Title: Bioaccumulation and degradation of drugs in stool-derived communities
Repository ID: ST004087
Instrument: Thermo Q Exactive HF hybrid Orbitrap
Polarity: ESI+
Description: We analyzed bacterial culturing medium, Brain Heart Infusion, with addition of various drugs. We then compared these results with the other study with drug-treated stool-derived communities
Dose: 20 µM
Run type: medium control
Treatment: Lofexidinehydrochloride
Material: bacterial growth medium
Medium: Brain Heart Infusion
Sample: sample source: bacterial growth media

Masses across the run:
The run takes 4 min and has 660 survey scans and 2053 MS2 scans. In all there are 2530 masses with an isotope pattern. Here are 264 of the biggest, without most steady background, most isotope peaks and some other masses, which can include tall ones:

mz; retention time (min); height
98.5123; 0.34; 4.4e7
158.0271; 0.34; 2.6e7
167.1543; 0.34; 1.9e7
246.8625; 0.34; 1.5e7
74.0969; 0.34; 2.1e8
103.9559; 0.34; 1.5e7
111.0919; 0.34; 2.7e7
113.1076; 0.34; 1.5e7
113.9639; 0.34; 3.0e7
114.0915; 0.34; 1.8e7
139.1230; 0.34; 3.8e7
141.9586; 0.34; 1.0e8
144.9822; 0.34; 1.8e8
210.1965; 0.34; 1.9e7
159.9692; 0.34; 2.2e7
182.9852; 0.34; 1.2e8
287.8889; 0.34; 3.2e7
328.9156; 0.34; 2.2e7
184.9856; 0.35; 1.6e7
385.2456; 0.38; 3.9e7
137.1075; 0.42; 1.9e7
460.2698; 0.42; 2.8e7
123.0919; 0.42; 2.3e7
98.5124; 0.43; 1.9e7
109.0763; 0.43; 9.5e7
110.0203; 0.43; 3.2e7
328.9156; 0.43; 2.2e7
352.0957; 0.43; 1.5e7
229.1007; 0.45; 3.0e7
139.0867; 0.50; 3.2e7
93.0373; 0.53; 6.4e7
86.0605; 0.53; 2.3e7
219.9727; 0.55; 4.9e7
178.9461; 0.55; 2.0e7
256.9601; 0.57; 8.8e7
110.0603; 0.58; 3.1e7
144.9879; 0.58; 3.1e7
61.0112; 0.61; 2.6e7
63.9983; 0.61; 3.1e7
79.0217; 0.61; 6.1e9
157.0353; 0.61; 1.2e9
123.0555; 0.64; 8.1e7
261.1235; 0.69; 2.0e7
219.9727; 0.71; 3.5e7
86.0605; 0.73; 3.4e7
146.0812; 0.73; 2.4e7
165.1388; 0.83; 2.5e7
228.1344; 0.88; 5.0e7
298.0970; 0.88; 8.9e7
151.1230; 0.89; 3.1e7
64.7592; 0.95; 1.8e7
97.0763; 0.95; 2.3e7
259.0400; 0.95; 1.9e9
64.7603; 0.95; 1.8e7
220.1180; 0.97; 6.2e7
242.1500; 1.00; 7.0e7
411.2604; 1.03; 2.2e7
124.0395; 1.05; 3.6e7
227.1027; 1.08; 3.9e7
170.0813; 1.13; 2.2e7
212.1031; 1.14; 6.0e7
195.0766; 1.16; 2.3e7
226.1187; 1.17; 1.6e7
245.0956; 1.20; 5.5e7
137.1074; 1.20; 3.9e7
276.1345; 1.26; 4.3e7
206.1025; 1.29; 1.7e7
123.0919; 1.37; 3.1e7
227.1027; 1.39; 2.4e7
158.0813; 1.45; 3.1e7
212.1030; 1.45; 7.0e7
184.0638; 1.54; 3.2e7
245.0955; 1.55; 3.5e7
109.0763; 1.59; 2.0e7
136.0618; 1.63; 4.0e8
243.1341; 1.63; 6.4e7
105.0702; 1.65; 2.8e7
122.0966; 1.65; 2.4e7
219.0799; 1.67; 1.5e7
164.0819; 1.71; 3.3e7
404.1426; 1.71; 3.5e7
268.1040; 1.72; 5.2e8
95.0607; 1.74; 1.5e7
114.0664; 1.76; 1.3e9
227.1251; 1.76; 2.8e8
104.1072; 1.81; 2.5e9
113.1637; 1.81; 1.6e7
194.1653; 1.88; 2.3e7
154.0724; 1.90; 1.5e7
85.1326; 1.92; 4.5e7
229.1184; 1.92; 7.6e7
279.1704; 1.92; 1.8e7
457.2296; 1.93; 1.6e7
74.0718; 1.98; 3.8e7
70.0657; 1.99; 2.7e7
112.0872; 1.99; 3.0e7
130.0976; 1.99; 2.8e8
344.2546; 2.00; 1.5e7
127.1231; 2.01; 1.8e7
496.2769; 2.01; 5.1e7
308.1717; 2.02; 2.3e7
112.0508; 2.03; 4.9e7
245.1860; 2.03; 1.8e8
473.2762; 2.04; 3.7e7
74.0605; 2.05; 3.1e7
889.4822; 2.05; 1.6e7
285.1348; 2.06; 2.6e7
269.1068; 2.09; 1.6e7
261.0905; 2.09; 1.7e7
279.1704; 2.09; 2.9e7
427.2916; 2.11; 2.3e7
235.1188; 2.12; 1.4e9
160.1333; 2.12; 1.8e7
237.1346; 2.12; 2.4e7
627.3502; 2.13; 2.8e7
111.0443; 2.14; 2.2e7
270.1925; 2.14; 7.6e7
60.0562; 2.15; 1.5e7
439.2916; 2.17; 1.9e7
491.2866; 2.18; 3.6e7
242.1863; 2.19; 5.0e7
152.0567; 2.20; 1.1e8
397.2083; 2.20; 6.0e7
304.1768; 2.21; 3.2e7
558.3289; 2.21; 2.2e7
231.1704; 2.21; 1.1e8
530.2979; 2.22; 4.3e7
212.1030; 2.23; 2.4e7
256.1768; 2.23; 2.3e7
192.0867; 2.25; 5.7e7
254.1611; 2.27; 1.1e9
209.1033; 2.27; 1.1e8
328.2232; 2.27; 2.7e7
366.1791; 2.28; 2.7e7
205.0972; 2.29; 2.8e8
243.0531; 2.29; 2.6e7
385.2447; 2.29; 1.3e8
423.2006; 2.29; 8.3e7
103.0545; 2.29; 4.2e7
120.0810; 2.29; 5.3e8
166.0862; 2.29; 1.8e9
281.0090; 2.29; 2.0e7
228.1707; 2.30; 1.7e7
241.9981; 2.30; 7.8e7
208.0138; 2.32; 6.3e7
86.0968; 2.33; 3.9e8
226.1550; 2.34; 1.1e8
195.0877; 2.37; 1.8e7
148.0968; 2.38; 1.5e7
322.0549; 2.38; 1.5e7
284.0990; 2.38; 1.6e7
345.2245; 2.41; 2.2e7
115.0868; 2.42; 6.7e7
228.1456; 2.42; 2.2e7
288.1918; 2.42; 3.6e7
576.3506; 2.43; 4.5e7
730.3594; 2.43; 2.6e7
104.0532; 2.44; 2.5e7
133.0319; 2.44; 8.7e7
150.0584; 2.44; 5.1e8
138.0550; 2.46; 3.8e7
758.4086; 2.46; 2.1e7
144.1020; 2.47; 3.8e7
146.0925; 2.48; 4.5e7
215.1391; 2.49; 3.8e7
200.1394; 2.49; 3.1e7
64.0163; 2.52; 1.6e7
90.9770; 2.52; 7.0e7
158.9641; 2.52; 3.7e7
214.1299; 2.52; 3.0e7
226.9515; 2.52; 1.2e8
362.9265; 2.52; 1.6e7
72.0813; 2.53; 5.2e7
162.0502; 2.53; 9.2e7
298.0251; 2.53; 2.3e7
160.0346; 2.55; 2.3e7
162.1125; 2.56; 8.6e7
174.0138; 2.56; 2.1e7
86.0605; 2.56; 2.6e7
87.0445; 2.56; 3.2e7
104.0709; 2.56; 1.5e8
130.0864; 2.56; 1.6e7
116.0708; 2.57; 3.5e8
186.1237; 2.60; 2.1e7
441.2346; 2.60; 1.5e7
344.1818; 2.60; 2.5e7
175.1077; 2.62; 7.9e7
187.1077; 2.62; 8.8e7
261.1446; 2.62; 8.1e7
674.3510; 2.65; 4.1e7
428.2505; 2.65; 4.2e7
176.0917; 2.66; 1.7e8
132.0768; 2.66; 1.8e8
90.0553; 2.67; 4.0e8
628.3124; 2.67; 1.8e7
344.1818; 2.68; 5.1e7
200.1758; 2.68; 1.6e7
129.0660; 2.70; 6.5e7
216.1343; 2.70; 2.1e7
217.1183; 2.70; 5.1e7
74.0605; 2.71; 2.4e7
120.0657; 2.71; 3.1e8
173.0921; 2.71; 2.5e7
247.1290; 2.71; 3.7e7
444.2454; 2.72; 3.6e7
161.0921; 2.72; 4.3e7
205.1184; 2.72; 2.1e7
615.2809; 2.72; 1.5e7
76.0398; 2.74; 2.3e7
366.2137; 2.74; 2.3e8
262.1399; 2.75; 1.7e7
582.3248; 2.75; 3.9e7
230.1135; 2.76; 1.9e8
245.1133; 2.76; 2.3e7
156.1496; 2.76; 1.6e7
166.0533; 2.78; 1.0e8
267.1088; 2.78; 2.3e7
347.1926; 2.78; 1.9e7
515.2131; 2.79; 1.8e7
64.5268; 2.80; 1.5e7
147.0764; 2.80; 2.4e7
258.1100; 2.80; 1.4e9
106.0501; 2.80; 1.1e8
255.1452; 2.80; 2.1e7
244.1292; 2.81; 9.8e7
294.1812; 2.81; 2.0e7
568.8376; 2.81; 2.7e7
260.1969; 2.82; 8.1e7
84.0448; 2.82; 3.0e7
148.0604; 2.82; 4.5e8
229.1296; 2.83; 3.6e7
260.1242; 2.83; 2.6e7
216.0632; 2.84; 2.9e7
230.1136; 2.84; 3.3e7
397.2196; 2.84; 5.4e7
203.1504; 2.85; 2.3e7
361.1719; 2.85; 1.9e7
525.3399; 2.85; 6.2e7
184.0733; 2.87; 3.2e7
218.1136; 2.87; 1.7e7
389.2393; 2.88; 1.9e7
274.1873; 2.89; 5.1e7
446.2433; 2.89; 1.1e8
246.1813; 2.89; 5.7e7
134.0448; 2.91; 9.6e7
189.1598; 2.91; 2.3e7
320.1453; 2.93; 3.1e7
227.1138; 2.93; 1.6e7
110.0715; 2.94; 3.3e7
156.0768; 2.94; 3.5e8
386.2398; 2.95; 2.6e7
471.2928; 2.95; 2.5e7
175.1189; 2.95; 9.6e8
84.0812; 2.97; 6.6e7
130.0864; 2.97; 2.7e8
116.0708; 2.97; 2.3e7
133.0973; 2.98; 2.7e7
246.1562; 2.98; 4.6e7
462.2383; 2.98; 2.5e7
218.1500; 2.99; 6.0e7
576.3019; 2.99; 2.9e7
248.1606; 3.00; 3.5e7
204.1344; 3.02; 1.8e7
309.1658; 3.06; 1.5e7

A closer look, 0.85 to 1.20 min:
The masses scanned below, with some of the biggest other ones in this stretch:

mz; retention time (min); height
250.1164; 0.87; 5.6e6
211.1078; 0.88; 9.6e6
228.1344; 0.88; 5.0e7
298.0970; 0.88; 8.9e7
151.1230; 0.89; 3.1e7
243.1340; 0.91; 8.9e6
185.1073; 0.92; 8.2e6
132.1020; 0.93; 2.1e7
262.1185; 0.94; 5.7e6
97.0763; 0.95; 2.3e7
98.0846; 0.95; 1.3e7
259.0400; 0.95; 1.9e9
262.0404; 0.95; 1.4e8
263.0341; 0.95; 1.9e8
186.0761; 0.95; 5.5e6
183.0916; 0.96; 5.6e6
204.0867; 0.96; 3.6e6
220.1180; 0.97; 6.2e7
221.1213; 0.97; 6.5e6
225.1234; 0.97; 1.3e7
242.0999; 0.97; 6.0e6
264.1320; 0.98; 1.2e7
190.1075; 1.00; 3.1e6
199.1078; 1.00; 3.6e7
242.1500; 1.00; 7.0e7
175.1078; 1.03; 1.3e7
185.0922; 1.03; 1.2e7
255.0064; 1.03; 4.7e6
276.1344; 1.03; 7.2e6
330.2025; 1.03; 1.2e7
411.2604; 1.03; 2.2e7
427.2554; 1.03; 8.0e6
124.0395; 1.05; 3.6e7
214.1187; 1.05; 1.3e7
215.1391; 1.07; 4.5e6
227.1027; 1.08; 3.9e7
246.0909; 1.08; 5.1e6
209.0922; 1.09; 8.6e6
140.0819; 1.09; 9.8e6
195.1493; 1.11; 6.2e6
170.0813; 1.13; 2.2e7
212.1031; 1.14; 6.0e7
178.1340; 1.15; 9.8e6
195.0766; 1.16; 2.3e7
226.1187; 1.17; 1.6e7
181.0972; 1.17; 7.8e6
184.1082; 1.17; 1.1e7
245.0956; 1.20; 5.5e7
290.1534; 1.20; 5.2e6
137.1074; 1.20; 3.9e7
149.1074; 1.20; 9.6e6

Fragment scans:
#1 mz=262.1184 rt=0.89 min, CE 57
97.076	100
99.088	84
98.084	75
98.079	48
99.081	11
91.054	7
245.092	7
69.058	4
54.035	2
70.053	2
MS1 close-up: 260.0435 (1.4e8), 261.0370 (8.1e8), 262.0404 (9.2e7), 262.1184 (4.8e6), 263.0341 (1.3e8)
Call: C13H16N3O3+; most likely C13H15N3O3 as [M+H]+. No structure assigned. This scan alone may not settle the call. The spectrum may be mixed.
Ranked candidates for C13H15N3O3 [M+H]+: 2-[(2S,5S)-5-benzyl-3,6-dioxopiperazin-2-yl]acetamide, NC(=O)CC1NC(=O)C(Cc2ccccc2)NC1=O (in silico) (19%) | something else (81%)
Fragment ions: m/z 245.092 C13H13N2O3+ (loss of NH3) | m/z 97.076 C5H9N2+ (loss of C8H7NO3) | m/z 91.054 C7H7+ (loss of C6H9N3O3)

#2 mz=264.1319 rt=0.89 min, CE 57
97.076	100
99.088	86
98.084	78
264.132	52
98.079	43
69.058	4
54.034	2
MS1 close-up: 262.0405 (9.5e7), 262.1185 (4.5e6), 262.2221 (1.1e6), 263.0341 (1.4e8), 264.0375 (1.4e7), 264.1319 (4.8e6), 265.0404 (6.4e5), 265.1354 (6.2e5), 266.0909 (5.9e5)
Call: Tentatively CC(C)CC1NC(=O)C(CCC(N)=O)NC1=O or a related isomer (C11H19N3O3, [M+Na]+). Likely class: Carboxylic acids and derivatives. This ion alone may not settle the call. The spectrum may be mixed.
Fragment ions: m/z 264.132 precursor | m/z 97.076 C5H9N2+ (loss of C6H10NNaO3)

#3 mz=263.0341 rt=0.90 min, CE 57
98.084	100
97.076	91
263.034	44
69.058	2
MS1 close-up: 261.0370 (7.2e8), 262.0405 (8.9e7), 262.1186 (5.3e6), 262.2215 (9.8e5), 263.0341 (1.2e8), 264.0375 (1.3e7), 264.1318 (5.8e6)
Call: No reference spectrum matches. Ranked ion formulas (unconfirmed): C8H11N2O6S+, score 0.12. Fragments with one fitting formula: 97.076 C5H9N2+.

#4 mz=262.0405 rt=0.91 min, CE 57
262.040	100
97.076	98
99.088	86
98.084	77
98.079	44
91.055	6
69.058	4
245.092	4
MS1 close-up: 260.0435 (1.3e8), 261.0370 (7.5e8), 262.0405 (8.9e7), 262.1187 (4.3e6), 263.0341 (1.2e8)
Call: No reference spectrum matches. Formula: undetermined.

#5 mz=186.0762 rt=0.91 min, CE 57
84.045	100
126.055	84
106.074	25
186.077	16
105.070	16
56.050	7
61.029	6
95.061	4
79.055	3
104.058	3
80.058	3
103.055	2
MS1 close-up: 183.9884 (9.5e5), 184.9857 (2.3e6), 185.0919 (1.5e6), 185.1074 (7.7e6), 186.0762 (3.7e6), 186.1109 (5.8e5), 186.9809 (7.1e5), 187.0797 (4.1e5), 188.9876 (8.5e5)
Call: Composition C8H12NO4+; not identified further.
Fragment ions: m/z 186.077 precursor | m/z 126.055 C6H8NO2+ (loss of C2H4O2) | m/z 84.045 C4H6NO+ (loss of C4H6O3) | m/z 61.029 C2H5O2+ (loss of C6H7NO2) | m/z 56.050 C3H6N+ (loss of C5H6O4)

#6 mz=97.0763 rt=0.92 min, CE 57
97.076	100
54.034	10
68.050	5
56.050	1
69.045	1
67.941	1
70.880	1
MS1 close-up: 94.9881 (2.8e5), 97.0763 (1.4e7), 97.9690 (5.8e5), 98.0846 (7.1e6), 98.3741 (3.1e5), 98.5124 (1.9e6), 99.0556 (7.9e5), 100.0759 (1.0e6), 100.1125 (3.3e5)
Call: Composition C5H9N2+; not identified further.
Fragment ions: m/z 97.076 precursor | m/z 69.045 C3H5N2+ (loss of C2H4) | m/z 68.050 C4H6N+ (loss of CH3N) | m/z 56.050 C3H6N+ (loss of C2H3N) | m/z 54.034 C3H4N+ (loss of C2H5N)

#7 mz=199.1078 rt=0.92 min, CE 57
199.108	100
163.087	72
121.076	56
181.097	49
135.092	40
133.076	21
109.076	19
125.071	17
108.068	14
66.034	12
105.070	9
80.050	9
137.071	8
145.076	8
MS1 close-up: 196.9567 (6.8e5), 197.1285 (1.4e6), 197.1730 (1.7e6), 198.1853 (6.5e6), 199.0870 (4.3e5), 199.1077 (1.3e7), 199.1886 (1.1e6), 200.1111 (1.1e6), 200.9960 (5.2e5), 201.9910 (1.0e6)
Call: C9H15N2O3+; most likely C9H14N2O3 as [M+H]+. No structure assigned. Likely class: Diazines.
Ranked candidates for C9H14N2O3 [M+H]+: 4-(6-methylpyrazin-2-yl)butane-1,2,3-triol, Cc1cncc(CC(O)C(O)CO)n1 (16%) | 2-Methyl-3-(2',3',4'-trihydroxybutyl)pyrazine, Cc1nccnc1CC(O)C(O)CO (13%) | something else (71%)
Fragment ions: m/z 199.108 precursor | m/z 181.097 C9H13N2O2+ (loss of H2O) | m/z 163.087 C9H11N2O+ (loss of 2 H2O) | m/z 145.076 C9H9N2+ (loss of 3 H2O) | m/z 137.071 C7H9N2O+ (loss of C2H6O2) | m/z 135.092 C8H11N2+ (loss of CH2O2 + H2O) | m/z 133.076 C8H9N2+ | m/z 125.071 C6H9N2O+ (loss of C3H6O2) | m/z 121.076 C7H9N2+ (loss of C2H6O3) | m/z 109.076 C6H9N2+ (loss of C3H6O3) | m/z 108.068 C6H8N2+• | m/z 105.070 C8H9+ (loss of CH6N2O3) | m/z 80.050 C5H6N+ (loss of C4H9NO3) | m/z 66.034 C4H4N+ (loss of C5H11NO3)

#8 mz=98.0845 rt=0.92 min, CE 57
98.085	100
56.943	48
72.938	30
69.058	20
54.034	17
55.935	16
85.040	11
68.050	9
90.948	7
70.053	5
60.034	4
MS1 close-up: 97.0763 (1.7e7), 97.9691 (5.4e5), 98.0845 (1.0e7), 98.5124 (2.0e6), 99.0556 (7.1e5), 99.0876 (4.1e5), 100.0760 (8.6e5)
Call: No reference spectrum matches. Formula: undetermined. Neutral losses: C2H4 to 70.053. Fragments with one fitting formula: 68.050 C4H6N+.

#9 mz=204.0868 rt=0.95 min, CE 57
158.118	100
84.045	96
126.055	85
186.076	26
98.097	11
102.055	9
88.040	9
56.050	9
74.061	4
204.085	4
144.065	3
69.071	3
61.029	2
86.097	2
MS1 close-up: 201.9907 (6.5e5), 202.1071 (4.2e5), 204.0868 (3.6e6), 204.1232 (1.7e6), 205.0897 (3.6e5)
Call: Composition C8H14NO5+; not identified further.
Ranked candidates: N-acetylglucosamine, CC(=O)NC1C(O)OC(CO)C(O)C1O as [M+H-H2O]+ (21%) | CC1=NC2C(O1)OC(CO)C(O)C2O as [M+H]+ (7%) | CC(=O)NC1C2OCC(O2)C(O)C1O as [M+H]+ (6%) | 2-Acetamidoglucal, CC(=O)NC1=COC(CO)C(O)C1O as [M+H]+ (3%) | something else (63%)
Fragment ions: m/z 204.085 precursor | m/z 186.076 C8H12NO4+ (loss of H2O) | m/z 126.055 C6H8NO2+ (loss of C2H6O3) | m/z 102.055 C4H8NO2+ (loss of C4H6O3) | m/z 98.097 C6H12N+ (loss of C2H2O5) | m/z 88.040 C3H6NO2+ (loss of C5H8O3) | m/z 84.045 C4H6NO+ (loss of C4H8O4) | m/z 56.050 C3H6N+ (loss of C5H8O5)

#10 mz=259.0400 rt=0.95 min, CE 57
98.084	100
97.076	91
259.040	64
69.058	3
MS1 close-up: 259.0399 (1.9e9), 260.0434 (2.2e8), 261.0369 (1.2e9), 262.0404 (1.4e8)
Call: Best structure, with high confidence: Lofexidine, CC(Oc1c(Cl)cccc1Cl)C1=NCCN1 (C11H12Cl2N2O, [M+H]+). Likely class: Benzene and substituted derivatives.
Ranked candidates for C11H12Cl2N2O [M+H]+: Lofexidine, CC(Oc1c(Cl)cccc1Cl)C1=NCCN1 (92%) | something else (8%)
Fragment ions: m/z 259.040 precursor | m/z 97.076 C5H9N2+ (*C(C)C1=NCCN1)

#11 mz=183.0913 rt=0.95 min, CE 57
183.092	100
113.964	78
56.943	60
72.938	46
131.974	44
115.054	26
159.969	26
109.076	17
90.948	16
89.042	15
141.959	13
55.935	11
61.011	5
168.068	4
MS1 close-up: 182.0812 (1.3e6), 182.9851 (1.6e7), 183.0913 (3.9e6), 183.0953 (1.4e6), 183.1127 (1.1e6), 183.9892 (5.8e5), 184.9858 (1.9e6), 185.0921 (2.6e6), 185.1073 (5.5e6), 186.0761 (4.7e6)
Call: Ion formula probably C12H11N2+. Much of the strong signal is not assigned to this ion. The spectrum may be mixed.

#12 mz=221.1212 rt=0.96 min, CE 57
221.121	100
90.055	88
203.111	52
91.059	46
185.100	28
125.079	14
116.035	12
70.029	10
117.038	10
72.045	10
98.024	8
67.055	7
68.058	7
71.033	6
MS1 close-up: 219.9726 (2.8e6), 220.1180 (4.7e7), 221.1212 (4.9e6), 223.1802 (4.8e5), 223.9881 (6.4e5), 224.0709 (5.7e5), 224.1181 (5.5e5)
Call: Composition C9H18NO5+; not identified further. What was isolated is the M+1 isotope of that ion.

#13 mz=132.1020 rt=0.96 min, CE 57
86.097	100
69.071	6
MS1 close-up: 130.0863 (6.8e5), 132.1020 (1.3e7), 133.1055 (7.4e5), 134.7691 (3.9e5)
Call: Composition C6H14NO2+; not identified further. Likely class: Carboxylic acids and derivatives. Possibly formed in the source.
Fragment ions: m/z 86.097 C5H12N+ (loss of CH2O2) | m/z 69.071 C5H9+ (loss of CH5NO2)

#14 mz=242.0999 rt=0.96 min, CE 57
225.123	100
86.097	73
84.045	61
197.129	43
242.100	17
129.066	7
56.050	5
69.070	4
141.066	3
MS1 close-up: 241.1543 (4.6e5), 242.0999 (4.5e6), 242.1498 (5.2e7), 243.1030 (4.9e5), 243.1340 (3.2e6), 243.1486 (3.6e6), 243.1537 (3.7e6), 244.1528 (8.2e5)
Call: Composition C9H17NNaO5+; not identified further. This ion alone may not settle the call. The spectrum may be mixed.

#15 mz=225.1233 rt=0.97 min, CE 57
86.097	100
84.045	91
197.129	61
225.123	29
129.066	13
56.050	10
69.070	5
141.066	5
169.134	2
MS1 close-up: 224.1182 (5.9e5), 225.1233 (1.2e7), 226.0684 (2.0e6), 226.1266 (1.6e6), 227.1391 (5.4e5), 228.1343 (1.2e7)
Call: Composition C11H17N2O3+; not identified further. Likely class: Carboxylic acids and derivatives.
Fragment ions: m/z 225.123 precursor | m/z 197.129 C10H17N2O2+ (loss of CO) | m/z 141.066 C6H9N2O2+ (loss of C5H8O) | m/z 129.066 C5H9N2O2+ (loss of C6H8O) | m/z 86.097 C5H12N+ (loss of C6H5NO3) | m/z 84.045 C4H6NO+ (loss of C7H11NO2) | m/z 69.070 C5H9+ (loss of C6H8N2O3) | m/z 56.050 C3H6N+ (loss of C8H11NO3)

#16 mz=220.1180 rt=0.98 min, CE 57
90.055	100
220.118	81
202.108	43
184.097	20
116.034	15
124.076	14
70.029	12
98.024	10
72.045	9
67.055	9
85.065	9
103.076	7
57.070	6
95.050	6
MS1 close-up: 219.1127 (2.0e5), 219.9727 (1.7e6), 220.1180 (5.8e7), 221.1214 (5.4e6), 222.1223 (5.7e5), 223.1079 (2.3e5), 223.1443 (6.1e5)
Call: [M+H]+ of pantothenic acid (C9H17NO5); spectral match. CC(C)(CO)C(O)C(=O)NCCC(=O)O.
Fragment ions: m/z 220.118 precursor | m/z 202.108 C9H16NO4+ (loss of H2O) | m/z 184.097 C9H14NO3+ (loss of 2 H2O) | m/z 124.076 C7H10NO+ | m/z 116.034 C4H6NO3+ (*C(=O)NCCC(=O)O) | m/z 103.076 C5H11O2+ (*C(O)C(C)(C)CO) | m/z 98.024 C4H4NO2+ | m/z 95.050 C6H7O+ | m/z 90.055 C3H8NO2+ (loss of C6H10O3) | m/z 85.065 C5H9O+ (loss of C4H9NO4) | m/z 72.045 C3H6NO+ (loss of C6H12O4) | m/z 70.029 C3H4NO+ (loss of C6H14O4) | m/z 67.055 C5H7+ (loss of C4H11NO5) | m/z 57.070 C4H9+ (loss of C5H9NO5)

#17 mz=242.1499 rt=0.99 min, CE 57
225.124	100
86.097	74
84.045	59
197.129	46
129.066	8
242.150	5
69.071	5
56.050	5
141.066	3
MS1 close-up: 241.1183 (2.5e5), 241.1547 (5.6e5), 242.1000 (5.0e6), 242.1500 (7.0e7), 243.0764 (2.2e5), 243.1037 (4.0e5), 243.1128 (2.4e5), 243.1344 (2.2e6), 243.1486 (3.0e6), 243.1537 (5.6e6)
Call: Appears at about the same time as scan 2, and the two masses fit one molecule, C11H19N3O3, as [M+Na]+ there and [M+H]+ here. Tentatively CC(C)CC1NC(=O)C(CCC(N)=O)NC1=O or a related isomer (C11H19N3O3, [M+H]+). Likely class: Carboxylic acids and derivatives.
Fragment ions: m/z 242.150 precursor | m/z 225.124 C11H17N2O3+ (loss of NH3) | m/z 197.129 C10H17N2O2+ (loss of CH3NO) | m/z 129.066 C5H9N2O2+ (loss of C6H11NO) | m/z 86.097 C5H12N+ (loss of C6H8N2O3) | m/z 84.045 C4H6NO+ (loss of C7H14N2O2) | m/z 69.071 C5H9+ (loss of C6H11N3O3) | m/z 56.050 C3H6N+ (loss of C8H14N2O3)

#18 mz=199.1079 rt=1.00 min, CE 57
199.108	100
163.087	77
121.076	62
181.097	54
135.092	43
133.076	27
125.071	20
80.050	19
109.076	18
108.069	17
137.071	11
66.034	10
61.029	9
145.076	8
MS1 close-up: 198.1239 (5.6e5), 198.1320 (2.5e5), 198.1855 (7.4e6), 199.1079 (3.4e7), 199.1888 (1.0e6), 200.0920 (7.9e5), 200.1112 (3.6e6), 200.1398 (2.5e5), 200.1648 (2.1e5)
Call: C9H15N2O3+; most likely C9H14N2O3 as [M+H]+. No structure assigned. Likely class: Diazines.
Ranked candidates for C9H14N2O3 [M+H]+: 4-(6-methylpyrazin-2-yl)butane-1,2,3-triol, Cc1cncc(CC(O)C(O)CO)n1 (16%) | 2-Methyl-3-(2',3',4'-trihydroxybutyl)pyrazine, Cc1nccnc1CC(O)C(O)CO (13%) | something else (71%)
Fragment ions: m/z 199.108 precursor | m/z 181.097 C9H13N2O2+ (loss of H2O) | m/z 163.087 C9H11N2O+ (loss of 2 H2O) | m/z 145.076 C9H9N2+ (loss of 3 H2O) | m/z 137.071 C7H9N2O+ (loss of C2H6O2) | m/z 135.092 C8H11N2+ (loss of CH2O2 + H2O) | m/z 133.076 C8H9N2+ | m/z 125.071 C6H9N2O+ (loss of C3H6O2) | m/z 121.076 C7H9N2+ (loss of C2H6O3) | m/z 109.076 C6H9N2+ (loss of C3H6O3) | m/z 108.069 C6H8N2+• | m/z 80.050 C5H6N+ (loss of C4H9NO3) | m/z 66.034 C4H4N+ (loss of C5H11NO3) | m/z 61.029 C2H5O2+ (loss of C7H10N2O)

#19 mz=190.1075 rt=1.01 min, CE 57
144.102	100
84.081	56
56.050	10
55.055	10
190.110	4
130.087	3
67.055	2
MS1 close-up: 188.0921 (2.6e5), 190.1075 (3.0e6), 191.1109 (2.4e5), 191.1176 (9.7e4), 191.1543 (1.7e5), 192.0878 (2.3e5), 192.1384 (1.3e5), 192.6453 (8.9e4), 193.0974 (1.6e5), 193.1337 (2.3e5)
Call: Composition C8H16NO4+; not identified further. Likely class: Carboxylic acids and derivatives.
Fragment ions: m/z 190.110 precursor | m/z 144.102 C7H14NO2+ (loss of CH2O2) | m/z 84.081 C5H10N+ (loss of C3H6O4) | m/z 56.050 C3H6N+ (loss of C5H10O4) | m/z 55.055 C4H7+ (loss of C4H9NO4)

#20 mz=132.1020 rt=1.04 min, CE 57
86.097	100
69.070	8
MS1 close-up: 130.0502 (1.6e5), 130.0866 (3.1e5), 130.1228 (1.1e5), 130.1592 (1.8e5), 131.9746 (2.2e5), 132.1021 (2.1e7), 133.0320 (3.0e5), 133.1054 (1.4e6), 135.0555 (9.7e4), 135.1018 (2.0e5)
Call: Composition C6H14NO2+; not identified further. Possibly formed in the source.
Fragment ions: m/z 86.097 C5H12N+ (loss of CH2O2) | m/z 69.070 C5H9+ (loss of CH5NO2)

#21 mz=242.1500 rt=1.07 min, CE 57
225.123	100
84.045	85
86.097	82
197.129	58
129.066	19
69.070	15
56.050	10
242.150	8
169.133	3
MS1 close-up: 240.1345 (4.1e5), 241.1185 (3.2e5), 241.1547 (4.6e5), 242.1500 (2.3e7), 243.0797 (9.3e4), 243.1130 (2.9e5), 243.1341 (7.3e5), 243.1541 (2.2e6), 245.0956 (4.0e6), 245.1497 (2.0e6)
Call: Comes out with scan 2, and together they fit one molecule, C11H19N3O3, as [M+Na]+ there and [M+H]+ here. Tentatively CC(C)CC1NC(=O)C(CCC(N)=O)NC1=O or a related isomer (C11H19N3O3, [M+H]+). Likely class: Carboxylic acids and derivatives.
Fragment ions: m/z 242.150 precursor | m/z 225.123 C11H17N2O3+ (loss of NH3) | m/z 197.129 C10H17N2O2+ (loss of CH3NO) | m/z 129.066 C5H9N2O2+ (loss of C6H11NO) | m/z 86.097 C5H12N+ (loss of C6H8N2O3) | m/z 84.045 C4H6NO+ (loss of C7H14N2O2) | m/z 69.070 C5H9+ (loss of C6H11N3O3) | m/z 56.050 C3H6N+ (loss of C8H14N2O3)

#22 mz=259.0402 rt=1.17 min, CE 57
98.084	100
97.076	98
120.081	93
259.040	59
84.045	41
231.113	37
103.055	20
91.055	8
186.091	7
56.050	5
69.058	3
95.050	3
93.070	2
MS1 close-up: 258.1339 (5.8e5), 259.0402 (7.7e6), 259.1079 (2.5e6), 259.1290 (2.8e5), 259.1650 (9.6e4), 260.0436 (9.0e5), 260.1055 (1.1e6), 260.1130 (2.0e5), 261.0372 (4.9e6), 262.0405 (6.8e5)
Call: [M+H]+ of C11H12Cl2N2O, probably Lofexidine, CC(Oc1c(Cl)cccc1Cl)C1=NCCN1. Likely class: Benzene and substituted derivatives.
Ranked candidates for C11H12Cl2N2O [M+H]+: Lofexidine, CC(Oc1c(Cl)cccc1Cl)C1=NCCN1 (71%) | something else (29%)
Fragment ions: m/z 259.040 precursor | m/z 120.081 C8H10N+ (loss of C3H3Cl2NO) | m/z 103.055 C8H7+ (loss of C3H6Cl2N2O) | m/z 97.076 C5H9N2+ (*C(C)C1=NCCN1) | m/z 91.055 C7H7+ (loss of C4H6Cl2N2O) | m/z 84.045 C4H6NO+ (loss of C7H7Cl2N) | m/z 56.050 C3H6N+

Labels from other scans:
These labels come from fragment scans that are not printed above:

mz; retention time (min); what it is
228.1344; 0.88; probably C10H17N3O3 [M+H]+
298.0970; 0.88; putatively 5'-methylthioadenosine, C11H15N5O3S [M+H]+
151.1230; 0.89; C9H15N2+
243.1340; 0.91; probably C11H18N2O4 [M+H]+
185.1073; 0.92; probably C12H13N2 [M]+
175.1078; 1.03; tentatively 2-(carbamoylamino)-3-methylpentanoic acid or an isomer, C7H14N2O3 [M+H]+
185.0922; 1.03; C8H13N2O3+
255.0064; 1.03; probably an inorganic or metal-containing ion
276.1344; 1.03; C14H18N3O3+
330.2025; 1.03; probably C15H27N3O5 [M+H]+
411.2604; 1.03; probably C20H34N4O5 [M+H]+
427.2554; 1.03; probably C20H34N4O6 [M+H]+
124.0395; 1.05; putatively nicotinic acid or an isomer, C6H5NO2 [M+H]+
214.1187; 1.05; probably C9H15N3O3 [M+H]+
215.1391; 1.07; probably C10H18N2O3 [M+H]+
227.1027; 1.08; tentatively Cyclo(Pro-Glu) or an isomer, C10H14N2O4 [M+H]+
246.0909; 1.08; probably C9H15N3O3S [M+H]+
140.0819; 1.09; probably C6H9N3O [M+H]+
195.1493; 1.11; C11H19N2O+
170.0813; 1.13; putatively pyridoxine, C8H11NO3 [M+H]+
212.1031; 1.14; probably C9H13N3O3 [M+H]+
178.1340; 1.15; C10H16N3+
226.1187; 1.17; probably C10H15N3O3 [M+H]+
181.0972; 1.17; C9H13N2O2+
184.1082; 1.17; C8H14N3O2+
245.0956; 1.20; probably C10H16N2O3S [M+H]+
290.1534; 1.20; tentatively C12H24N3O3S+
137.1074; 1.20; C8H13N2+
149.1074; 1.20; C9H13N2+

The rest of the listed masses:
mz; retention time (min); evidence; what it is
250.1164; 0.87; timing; probably [M+Na]+ of the molecule that gives 228.1344 (C10H17N3O3)
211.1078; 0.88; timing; probably [M+H-NH3]+ of the molecule that gives 228.1344 (C10H17N3O3)
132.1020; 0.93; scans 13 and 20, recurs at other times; C6H14NO2+ (perhaps background, or a peak's tail)
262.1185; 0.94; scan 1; probably C13H15N3O3 [M+H]+ (the spectrum may be mixed)
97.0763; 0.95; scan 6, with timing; C5H9N2+, probably an in-source fragment of the molecule that gives 259.0400 (Lofexidine)
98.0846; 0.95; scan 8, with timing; probably an in-source fragment of the molecule that gives 259.0400 (Lofexidine)
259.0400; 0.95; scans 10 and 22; Lofexidine, C11H12Cl2N2O [M+H]+
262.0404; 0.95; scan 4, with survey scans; probably an isotope peak of 259.0400
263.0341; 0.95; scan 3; unlabelled
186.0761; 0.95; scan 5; C8H12NO4+
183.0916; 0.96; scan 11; tentatively C12H11N2+ (the spectrum may be mixed)
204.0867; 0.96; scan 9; C8H14NO5+
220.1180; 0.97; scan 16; putatively pantothenic acid, C9H17NO5 [M+H]+
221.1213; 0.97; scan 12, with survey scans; probably an isotope peak of 220.1180
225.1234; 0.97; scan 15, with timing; probably [M+H-NH3]+ of the molecule that gives 242.1500 (tentatively CC(C)CC1NC(=O)C(CCC(N)=O)NC1=O or an isomer)
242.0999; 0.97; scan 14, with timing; probably [M+Na]+ of the molecule that gives 220.1180 (putatively pantothenic acid)
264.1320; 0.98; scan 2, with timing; probably [M+Na]+ of the molecule that gives 242.1500 (tentatively CC(C)CC1NC(=O)C(CCC(N)=O)NC1=O or an isomer)
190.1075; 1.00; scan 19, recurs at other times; C8H16NO4+ (perhaps background, or a peak's tail)
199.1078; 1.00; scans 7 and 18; probably C9H14N2O3 [M+H]+
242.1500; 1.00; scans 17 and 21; tentatively CC(C)CC1NC(=O)C(CCC(N)=O)NC1=O or an isomer, C11H19N3O3 [M+H]+
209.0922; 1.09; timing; probably [M+H-H2O]+ of the molecule that gives 227.1027 (tentatively Cyclo(Pro-Glu) or an isomer)
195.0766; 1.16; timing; probably [M+H-NH3]+ of the molecule that gives 212.1031 (C9H13N3O3)

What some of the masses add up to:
- At 0.88 min, 3 masses probably come from one molecule, C10H17N3O3: 228.1344 [M+H]+, 250.1164 [M+Na]+ and 211.1078 [M+H-NH3]+.
- At 0.95 min, 3 masses probably come from one molecule, Lofexidine (C11H12Cl2N2O): 259.0400 [M+H]+, 97.0763 fragment and 98.0846 fragment.
- At 0.97 min, 2 masses probably come from one molecule, putatively pantothenic acid (C9H17NO5): 220.1180 [M+H]+ and 242.0999 [M+Na]+.
- At 1.00 min, 3 masses probably come from one molecule, tentatively CC(C)CC1NC(=O)C(CCC(N)=O)NC1=O or an isomer (C11H19N3O3): 242.1500 [M+H]+, 264.1320 [M+Na]+ and 225.1234 [M+H-NH3]+.
- At 1.08 min, 2 masses probably come from one molecule, tentatively Cyclo(Pro-Glu) or an isomer (C10H14N2O4): 227.1027 [M+H]+ and 209.0922 [M+H-H2O]+.
- At 1.14 min, 2 masses probably come from one molecule, C9H13N3O3: 212.1031 [M+H]+ and 195.0766 [M+H-NH3]+.